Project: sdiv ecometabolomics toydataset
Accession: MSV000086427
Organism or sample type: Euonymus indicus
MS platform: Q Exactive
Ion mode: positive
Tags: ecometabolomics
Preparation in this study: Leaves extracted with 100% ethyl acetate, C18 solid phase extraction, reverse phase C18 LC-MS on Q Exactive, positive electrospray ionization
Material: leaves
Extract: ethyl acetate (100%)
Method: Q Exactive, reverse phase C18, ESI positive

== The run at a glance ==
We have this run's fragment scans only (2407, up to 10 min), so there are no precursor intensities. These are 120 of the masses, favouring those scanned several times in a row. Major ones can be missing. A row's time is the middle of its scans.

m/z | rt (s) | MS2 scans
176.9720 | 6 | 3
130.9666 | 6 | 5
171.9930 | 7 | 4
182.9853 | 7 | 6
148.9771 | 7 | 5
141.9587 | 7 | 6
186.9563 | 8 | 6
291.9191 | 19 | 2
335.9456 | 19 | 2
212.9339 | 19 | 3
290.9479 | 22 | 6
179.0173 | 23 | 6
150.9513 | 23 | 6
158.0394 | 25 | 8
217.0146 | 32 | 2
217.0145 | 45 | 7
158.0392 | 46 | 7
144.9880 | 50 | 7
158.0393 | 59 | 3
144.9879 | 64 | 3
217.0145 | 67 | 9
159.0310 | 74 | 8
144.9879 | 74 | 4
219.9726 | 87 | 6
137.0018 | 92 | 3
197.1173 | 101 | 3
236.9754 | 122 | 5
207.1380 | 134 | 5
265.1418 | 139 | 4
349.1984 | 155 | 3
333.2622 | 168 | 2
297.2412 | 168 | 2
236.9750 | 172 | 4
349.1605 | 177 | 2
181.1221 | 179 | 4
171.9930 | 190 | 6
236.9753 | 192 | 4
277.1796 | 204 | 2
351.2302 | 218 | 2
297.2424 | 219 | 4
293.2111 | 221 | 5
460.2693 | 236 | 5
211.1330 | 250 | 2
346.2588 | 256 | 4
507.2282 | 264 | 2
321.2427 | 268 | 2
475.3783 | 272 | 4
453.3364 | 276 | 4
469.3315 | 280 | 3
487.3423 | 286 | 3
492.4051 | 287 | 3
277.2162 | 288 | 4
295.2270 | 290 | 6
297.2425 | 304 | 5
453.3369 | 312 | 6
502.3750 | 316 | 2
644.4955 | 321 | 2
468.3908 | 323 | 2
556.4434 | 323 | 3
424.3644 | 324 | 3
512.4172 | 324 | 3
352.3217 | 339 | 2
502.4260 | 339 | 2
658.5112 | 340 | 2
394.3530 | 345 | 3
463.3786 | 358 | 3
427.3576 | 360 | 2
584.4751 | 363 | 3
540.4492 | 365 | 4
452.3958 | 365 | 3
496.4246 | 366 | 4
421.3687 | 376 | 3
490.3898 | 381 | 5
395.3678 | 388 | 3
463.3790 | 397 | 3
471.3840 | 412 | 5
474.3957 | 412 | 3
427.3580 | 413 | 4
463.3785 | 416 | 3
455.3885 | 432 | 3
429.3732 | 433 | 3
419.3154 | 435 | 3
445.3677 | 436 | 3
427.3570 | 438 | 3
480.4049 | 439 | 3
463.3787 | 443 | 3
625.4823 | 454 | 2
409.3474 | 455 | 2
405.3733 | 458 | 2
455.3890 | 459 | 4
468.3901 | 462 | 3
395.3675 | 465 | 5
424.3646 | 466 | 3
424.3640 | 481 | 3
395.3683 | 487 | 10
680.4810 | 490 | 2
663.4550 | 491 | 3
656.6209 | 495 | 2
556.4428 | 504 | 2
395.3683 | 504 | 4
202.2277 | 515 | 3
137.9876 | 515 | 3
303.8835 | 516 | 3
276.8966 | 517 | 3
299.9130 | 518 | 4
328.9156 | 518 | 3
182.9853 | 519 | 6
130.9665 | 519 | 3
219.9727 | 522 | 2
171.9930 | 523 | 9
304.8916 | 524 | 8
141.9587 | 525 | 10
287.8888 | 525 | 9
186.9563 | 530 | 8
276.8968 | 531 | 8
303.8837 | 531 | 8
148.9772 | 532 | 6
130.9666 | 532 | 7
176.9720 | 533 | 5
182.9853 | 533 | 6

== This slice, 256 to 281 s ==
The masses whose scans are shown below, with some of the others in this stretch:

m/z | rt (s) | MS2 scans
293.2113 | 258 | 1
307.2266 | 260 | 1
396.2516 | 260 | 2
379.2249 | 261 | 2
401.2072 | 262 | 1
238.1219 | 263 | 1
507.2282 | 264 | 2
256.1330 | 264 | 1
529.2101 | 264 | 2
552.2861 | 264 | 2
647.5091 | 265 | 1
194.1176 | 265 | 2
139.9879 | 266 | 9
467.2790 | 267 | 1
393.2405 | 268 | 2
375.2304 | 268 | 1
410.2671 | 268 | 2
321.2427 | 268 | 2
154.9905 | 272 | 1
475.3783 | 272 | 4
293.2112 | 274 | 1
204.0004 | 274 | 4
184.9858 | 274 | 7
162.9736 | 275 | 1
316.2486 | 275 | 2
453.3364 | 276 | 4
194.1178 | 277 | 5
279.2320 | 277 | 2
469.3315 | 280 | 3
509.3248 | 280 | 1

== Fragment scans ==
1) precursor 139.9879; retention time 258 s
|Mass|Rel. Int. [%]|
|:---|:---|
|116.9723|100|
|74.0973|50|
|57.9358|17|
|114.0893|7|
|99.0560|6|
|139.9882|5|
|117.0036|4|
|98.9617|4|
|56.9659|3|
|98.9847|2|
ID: Reads as inorganic or metal-containing ion. A better scan would help confirm this.

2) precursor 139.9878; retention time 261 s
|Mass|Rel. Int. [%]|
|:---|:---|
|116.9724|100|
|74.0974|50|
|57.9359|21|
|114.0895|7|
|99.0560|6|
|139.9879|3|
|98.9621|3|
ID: Reads as inorganic or metal-containing ion. A better scan would help confirm this.

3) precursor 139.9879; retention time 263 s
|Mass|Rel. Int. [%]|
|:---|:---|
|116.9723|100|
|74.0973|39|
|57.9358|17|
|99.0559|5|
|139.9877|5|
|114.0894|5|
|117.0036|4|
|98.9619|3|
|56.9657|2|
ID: Reads as inorganic or metal-containing ion. A better scan would help confirm this.

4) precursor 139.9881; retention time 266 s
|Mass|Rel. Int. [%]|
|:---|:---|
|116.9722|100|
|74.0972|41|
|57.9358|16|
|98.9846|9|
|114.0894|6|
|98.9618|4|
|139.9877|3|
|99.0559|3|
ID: Reads as inorganic or metal-containing ion. A better scan would help confirm this.

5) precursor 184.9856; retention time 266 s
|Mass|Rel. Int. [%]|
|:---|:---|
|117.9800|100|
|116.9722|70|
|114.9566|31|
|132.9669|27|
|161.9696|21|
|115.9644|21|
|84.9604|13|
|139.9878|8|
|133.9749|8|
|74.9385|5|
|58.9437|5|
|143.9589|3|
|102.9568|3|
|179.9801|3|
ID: Reads as inorganic or metal-containing ion.

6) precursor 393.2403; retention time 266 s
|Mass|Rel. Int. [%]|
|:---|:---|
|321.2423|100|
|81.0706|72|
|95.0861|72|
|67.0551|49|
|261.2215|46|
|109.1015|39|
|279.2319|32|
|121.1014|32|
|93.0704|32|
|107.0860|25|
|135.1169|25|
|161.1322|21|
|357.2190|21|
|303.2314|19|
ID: Candidate ion formulas, none certain: C24H34NaO3+ 0.21. By mass alone: 135.1169 C10H15+, 121.1014 C9H13+, 109.1015 C8H13+, 107.0860 C8H11+, 95.0861 C7H11+, 93.0704 C7H9+, 81.0706 C6H9+.

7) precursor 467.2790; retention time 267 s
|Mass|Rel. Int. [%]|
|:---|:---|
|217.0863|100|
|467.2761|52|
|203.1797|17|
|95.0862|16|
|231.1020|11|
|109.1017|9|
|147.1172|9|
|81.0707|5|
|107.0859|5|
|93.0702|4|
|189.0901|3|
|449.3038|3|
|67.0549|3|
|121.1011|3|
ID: Candidate ion formulas, none certain: C29H39O5+ 0.79. If C29H39O5+: fragment formulas: 231.1020 C14H15O3+, 217.0863 C13H13O3+, 203.1797 C15H23+, 147.1172 C11H15+, 109.1017 C8H13+, 107.0859 C8H11+, 95.0862 C7H11+, 81.0707 C6H9+.

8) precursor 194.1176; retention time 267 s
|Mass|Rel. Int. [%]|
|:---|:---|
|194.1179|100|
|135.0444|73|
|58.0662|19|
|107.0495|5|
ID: Tentatively (4-carboxyphenyl)methyl-trimethylazanium, C[N+](C)(C)Cc1ccc(C(=O)O)cc1 or a related isomer (C11H16NO2, [M]+).
Fragment ions: 58.0662 C3H8N+ | 107.0495 C7H7O+ | 135.0444 C8H7O2+ | 194.1179 precursor
Chance of each structure for C11H16NO2 [M]+: (4-carboxyphenyl)methyl-trimethylazanium, C[N+](C)(C)Cc1ccc(C(=O)O)cc1: 0.28 | (3-carboxyphenyl)methyl-trimethylazanium, C[N+](C)(C)Cc1cccc(C(=O)O)c1: 0.06 | other: 0.66

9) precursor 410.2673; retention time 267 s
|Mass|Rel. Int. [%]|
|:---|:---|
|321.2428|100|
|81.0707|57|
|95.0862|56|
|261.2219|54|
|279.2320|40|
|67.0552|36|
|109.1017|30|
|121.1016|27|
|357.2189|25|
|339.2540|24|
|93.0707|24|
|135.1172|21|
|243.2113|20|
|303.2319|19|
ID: Candidate ion formulas, none certain: C19H41NO6P+ 0.32. By mass alone: 135.1172 C10H15+, 121.1016 C9H13+, 109.1017 C8H13+, 95.0862 C7H11+, 93.0707 C7H9+, 81.0707 C6H9+.

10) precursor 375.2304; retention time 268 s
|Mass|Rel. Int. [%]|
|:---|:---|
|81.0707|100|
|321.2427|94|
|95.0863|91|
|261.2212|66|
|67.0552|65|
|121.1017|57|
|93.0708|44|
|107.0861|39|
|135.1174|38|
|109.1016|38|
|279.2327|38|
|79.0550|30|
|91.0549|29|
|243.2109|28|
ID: By mass alone: 135.1174 C10H15+, 121.1017 C9H13+, 109.1016 C8H13+, 107.0861 C8H11+, 95.0863 C7H11+, 93.0708 C7H9+, 91.0549 C7H7+, 81.0707 C6H9+, 79.0550 C6H7+.

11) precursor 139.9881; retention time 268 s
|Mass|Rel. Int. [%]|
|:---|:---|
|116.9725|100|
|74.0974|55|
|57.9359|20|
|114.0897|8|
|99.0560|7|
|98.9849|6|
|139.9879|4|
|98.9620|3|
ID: Reads as inorganic or metal-containing ion. A better scan would help confirm this.

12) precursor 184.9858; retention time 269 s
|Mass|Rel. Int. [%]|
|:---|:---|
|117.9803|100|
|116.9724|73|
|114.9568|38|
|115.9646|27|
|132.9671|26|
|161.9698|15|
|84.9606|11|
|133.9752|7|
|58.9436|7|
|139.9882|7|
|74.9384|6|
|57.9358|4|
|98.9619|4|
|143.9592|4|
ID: Reads as inorganic or metal-containing ion.

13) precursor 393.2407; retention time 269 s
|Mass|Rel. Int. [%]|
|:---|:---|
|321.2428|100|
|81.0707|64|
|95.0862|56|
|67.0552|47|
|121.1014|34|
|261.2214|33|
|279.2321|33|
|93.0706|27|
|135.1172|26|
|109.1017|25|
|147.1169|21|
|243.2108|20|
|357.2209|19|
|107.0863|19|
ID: Losses from the precursor: 2 H2O to 357.2209. By mass alone: 147.1169 C11H15+, 135.1172 C10H15+, 121.1014 C9H13+, 109.1017 C8H13+, 107.0863 C8H11+, 95.0862 C7H11+, 93.0706 C7H9+, 81.0707 C6H9+.

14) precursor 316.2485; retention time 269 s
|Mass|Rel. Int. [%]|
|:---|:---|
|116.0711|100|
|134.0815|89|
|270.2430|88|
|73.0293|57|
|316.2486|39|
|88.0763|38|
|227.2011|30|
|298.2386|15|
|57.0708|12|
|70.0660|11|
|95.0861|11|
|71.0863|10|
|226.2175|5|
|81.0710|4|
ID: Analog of Lauryl diethanolamide (CCCCCCCCCCCC(=O)N(CCO)CCO); mass difference +27.9949, +CO. 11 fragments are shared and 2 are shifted. Ion C17H34NO4+, neutral C17H33NO4. The formula is firmer than the structure.
Fragment ions: 57.0708 C4H9+ | 70.0660 C4H8N+ | 71.0863 C5H11+ | 73.0293 C3H5O2+ | 81.0710 C6H9+ | 88.0763 C4H10NO+ | 95.0861 C7H11+ | 116.0711 C5H10NO2+ | 134.0815 C5H12NO3+ | 226.2175 C14H28NO+ | 227.2011 C14H27O2+ | 270.2430 C16H32NO2+ | 298.2386 C17H32NO3+ | 316.2486 precursor

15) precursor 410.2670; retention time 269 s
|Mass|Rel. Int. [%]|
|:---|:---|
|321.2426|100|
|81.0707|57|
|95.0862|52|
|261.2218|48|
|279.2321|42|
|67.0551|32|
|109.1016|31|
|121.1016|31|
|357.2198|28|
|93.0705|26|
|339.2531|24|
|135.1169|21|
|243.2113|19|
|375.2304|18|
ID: Candidate ion formulas, none certain: C19H41NO6P+ 0.57. The first would be C19H40NO6P as [M+H]+. If C19H41NO6P+: assigned ions: 375.2304 C19H36O5P+, 357.2198 C19H34O4P+, 279.2321 C18H31O2+, 261.2218 C18H29O+, 243.2113 C18H27+, 135.1169 C10H15+, 121.1016 C9H13+, 109.1016 C8H13+, 95.0862 C7H11+, 93.0705 C7H9+, 81.0707 C6H9+, 67.0551 C5H7+. Losses from the precursor: H2O + NH3 to 375.2304.

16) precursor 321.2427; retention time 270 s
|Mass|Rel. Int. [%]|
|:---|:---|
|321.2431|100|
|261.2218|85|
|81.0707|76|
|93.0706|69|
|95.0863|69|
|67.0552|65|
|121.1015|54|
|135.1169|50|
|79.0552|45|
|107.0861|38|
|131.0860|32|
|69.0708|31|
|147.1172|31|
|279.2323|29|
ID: Composition C20H33O3+; not identified further.
Fragment ions: 67.0552 C5H7+ | 69.0708 C5H9+ | 79.0552 C6H7+ | 81.0707 C6H9+ | 93.0706 C7H9+ | 95.0863 C7H11+ | 107.0861 C8H11+ | 121.1015 C9H13+ | 131.0860 C10H11+ | 135.1169 C10H15+ | 147.1172 C11H15+ | 261.2218 C18H29O+ | 279.2323 C18H31O2+ | 321.2431 precursor

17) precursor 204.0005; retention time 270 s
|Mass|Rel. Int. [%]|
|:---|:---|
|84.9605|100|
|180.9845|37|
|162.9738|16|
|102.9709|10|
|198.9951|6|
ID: Reads as inorganic or metal-containing ion.

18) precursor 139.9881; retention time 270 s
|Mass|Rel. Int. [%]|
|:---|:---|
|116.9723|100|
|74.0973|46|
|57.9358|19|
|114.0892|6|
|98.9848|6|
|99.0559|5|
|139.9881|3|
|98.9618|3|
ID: Reads as inorganic or metal-containing ion. A better scan would help confirm this.

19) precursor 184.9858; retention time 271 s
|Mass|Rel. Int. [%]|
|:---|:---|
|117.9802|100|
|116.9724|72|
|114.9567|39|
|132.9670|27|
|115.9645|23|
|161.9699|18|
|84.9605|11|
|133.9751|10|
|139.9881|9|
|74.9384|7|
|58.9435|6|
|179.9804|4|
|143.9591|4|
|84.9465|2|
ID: Reads as inorganic or metal-containing ion.

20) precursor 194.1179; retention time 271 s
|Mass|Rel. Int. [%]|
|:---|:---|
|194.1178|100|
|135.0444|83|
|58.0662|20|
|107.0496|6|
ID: Likely formula C11H16NO2 ([M]+, ion C11H16NO2+).
Fragment ions: 58.0662 C3H8N+ | 107.0496 C7H7O+ | 135.0444 C8H7O2+ | 194.1178 precursor
Chance of each structure for C11H16NO2 [M]+: (4-carboxyphenyl)methyl-trimethylazanium, C[N+](C)(C)Cc1ccc(C(=O)O)cc1: 0.57 | (3-carboxyphenyl)methyl-trimethylazanium, C[N+](C)(C)Cc1cccc(C(=O)O)c1: 0.06 | other: 0.37

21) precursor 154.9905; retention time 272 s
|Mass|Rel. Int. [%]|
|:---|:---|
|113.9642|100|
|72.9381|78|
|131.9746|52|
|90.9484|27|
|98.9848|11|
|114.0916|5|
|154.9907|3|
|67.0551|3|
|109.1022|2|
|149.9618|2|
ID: Reads as inorganic or metal-containing ion.

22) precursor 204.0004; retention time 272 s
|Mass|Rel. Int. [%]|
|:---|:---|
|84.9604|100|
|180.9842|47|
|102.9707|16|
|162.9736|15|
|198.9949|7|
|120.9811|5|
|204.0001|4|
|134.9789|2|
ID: Reads as inorganic or metal-containing ion.

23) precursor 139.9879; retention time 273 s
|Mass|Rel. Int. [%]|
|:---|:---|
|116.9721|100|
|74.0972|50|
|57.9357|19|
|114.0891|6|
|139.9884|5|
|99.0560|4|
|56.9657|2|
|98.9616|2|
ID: Reads as inorganic or metal-containing ion. A better scan would help confirm this.

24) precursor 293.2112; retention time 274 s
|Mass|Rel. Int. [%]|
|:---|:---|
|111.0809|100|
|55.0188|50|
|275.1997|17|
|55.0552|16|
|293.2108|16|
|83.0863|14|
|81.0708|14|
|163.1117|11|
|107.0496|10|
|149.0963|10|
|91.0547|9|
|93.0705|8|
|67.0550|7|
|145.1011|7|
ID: Composition C18H29O3+; not identified further.
Fragment ions: 55.0188 C3H3O+ | 55.0552 C4H7+ | 67.0550 C5H7+ | 81.0708 C6H9+ | 83.0863 C6H11+ | 91.0547 C7H7+ | 93.0705 C7H9+ | 107.0496 C7H7O+ | 111.0809 C7H11O+ | 145.1011 C11H13+ | 149.0963 C10H13O+ | 163.1117 C11H15O+ | 293.2108 precursor

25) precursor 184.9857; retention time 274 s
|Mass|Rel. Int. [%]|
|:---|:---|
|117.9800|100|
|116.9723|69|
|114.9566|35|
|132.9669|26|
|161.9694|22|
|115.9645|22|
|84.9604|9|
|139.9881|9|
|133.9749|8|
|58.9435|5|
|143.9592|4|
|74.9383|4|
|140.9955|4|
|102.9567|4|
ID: Reads as inorganic or metal-containing ion.

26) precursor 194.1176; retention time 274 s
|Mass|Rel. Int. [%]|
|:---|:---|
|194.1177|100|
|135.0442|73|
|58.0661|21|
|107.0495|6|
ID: Likely formula C11H16NO2 ([M]+, ion C11H16NO2+).
Fragment ions: 58.0661 C3H8N+ | 107.0495 C7H7O+ | 135.0442 C8H7O2+ | 194.1177 precursor
Chance of each structure for C11H16NO2 [M]+: (4-carboxyphenyl)methyl-trimethylazanium, C[N+](C)(C)Cc1ccc(C(=O)O)cc1: 0.57 | (3-carboxyphenyl)methyl-trimethylazanium, C[N+](C)(C)Cc1cccc(C(=O)O)c1: 0.06 | other: 0.37

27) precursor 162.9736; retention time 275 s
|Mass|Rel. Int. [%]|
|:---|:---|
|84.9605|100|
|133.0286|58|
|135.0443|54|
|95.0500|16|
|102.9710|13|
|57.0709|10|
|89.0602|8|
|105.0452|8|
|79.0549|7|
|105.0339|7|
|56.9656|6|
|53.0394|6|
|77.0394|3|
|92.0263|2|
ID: Likely calcium adduct ion: CaC3H7O3S+.

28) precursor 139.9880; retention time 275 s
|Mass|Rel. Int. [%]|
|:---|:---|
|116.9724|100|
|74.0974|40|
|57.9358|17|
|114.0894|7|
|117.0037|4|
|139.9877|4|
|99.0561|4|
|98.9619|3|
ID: Reads as inorganic or metal-containing ion. A better scan would help confirm this.

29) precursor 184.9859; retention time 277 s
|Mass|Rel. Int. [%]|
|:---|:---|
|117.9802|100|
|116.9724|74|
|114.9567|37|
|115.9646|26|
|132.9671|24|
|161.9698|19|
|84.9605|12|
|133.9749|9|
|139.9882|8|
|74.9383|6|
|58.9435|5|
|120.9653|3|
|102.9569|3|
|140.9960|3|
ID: Reads as inorganic or metal-containing ion.

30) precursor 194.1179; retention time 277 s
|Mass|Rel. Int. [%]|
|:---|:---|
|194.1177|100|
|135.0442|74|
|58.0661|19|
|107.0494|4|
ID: Likely formula C11H16NO2 ([M]+, ion C11H16NO2+).
Fragment ions: 58.0661 C3H8N+ | 107.0494 C7H7O+ | 135.0442 C8H7O2+ | 194.1177 precursor
Chance of each structure for C11H16NO2 [M]+: (4-carboxyphenyl)methyl-trimethylazanium, C[N+](C)(C)Cc1ccc(C(=O)O)cc1: 0.57 | (3-carboxyphenyl)methyl-trimethylazanium, C[N+](C)(C)Cc1cccc(C(=O)O)c1: 0.06 | other: 0.37

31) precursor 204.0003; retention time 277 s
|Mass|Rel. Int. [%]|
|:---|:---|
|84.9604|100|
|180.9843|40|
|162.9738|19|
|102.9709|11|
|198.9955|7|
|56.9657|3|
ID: Reads as inorganic or metal-containing ion.

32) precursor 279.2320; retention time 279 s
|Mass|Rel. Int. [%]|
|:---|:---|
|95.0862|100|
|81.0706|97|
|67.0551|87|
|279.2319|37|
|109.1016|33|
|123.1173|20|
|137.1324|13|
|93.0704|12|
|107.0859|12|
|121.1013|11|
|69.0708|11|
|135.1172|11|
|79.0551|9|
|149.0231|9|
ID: Composition C18H31O2+; not identified further. Likely class: Fatty Acyls.
Fragment ions: 67.0551 C5H7+ | 69.0708 C5H9+ | 79.0551 C6H7+ | 81.0706 C6H9+ | 93.0704 C7H9+ | 95.0862 C7H11+ | 107.0859 C8H11+ | 109.1016 C8H13+ | 121.1013 C9H13+ | 123.1173 C9H15+ | 135.1172 C10H15+ | 137.1324 C10H17+ | 279.2319 precursor

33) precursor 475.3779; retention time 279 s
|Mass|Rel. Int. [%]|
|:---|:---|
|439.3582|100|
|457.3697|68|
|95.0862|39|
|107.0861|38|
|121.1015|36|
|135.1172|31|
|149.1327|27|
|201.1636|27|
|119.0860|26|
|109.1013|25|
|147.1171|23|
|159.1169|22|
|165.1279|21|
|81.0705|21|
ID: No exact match. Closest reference: Protopanaxatriol, CC(C)=CCCC(C)(O)C1CCC2(C)C1C(O)CC1C3(C)CCC(O)C(C)(C)C3C(O)CC12C ([M+H-H2O]+ 459.3833), shifted by +15.9949 (+O). (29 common, 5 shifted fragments) That gives C30H51O4+. Likely change: an extra oxygen (hydroxylated or oxidized form). Treat the relationship as a lead only.
Fragment ions: 81.0705 C6H9+ | 95.0862 C7H11+ | 107.0861 C8H11+ | 109.1013 C8H13+ | 119.0860 C9H11+ | 121.1015 C9H13+ | 135.1172 C10H15+ | 147.1171 C11H15+ | 149.1327 C11H17+ | 159.1169 C12H15+ | 165.1279 C11H17O+ | 201.1636 C15H21+ | 439.3582 C30H47O2+ | 457.3697 C30H49O3+

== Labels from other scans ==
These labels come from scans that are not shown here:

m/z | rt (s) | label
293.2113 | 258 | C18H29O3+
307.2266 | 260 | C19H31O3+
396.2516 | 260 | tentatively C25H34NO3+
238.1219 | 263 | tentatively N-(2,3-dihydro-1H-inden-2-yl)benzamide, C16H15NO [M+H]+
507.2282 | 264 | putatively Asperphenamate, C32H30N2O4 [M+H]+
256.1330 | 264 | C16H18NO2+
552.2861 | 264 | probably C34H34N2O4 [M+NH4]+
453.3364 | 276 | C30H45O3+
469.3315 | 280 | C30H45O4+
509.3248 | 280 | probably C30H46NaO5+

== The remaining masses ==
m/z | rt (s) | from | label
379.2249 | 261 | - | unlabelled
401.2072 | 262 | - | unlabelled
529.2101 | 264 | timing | probably [M+Na]+ of the molecule that gives 507.2282 (putatively Asperphenamate)
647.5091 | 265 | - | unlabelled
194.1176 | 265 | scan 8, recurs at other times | tentatively (4-carboxyphenyl)methyl-trimethylazanium or an isomer, C11H16NO2 [M]+, usually a lab contaminant (perhaps background, or a peak's tail)
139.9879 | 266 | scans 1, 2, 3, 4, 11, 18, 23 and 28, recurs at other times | probably an inorganic or metal-containing ion (perhaps background, or a peak's tail)
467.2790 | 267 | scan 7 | unlabelled
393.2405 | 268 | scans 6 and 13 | unlabelled
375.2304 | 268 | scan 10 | unlabelled
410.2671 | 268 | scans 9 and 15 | unlabelled
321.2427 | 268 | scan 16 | C20H33O3+
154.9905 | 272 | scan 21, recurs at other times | probably an inorganic or metal-containing ion (perhaps background, or a peak's tail)
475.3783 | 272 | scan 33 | C30H51O4+
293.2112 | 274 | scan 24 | C18H29O3+
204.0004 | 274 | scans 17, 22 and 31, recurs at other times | probably an inorganic or metal-containing ion (perhaps background, or a peak's tail)
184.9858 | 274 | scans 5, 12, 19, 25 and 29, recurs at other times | probably an inorganic or metal-containing ion (perhaps background, or a peak's tail)
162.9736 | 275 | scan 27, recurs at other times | probably a calcium adduct ion (perhaps background, or a peak's tail)
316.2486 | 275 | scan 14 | C17H34NO4+
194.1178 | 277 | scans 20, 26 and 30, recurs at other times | probably C11H16NO2 [M]+ (perhaps background, or a peak's tail)
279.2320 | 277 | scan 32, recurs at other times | C18H31O2+ (perhaps background, or a peak's tail)

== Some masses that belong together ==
- At 264 s, 2 masses probably come from one molecule, putatively Asperphenamate (C32H30N2O4): 507.2282 [M+H]+ and 529.2101 [M+Na]+.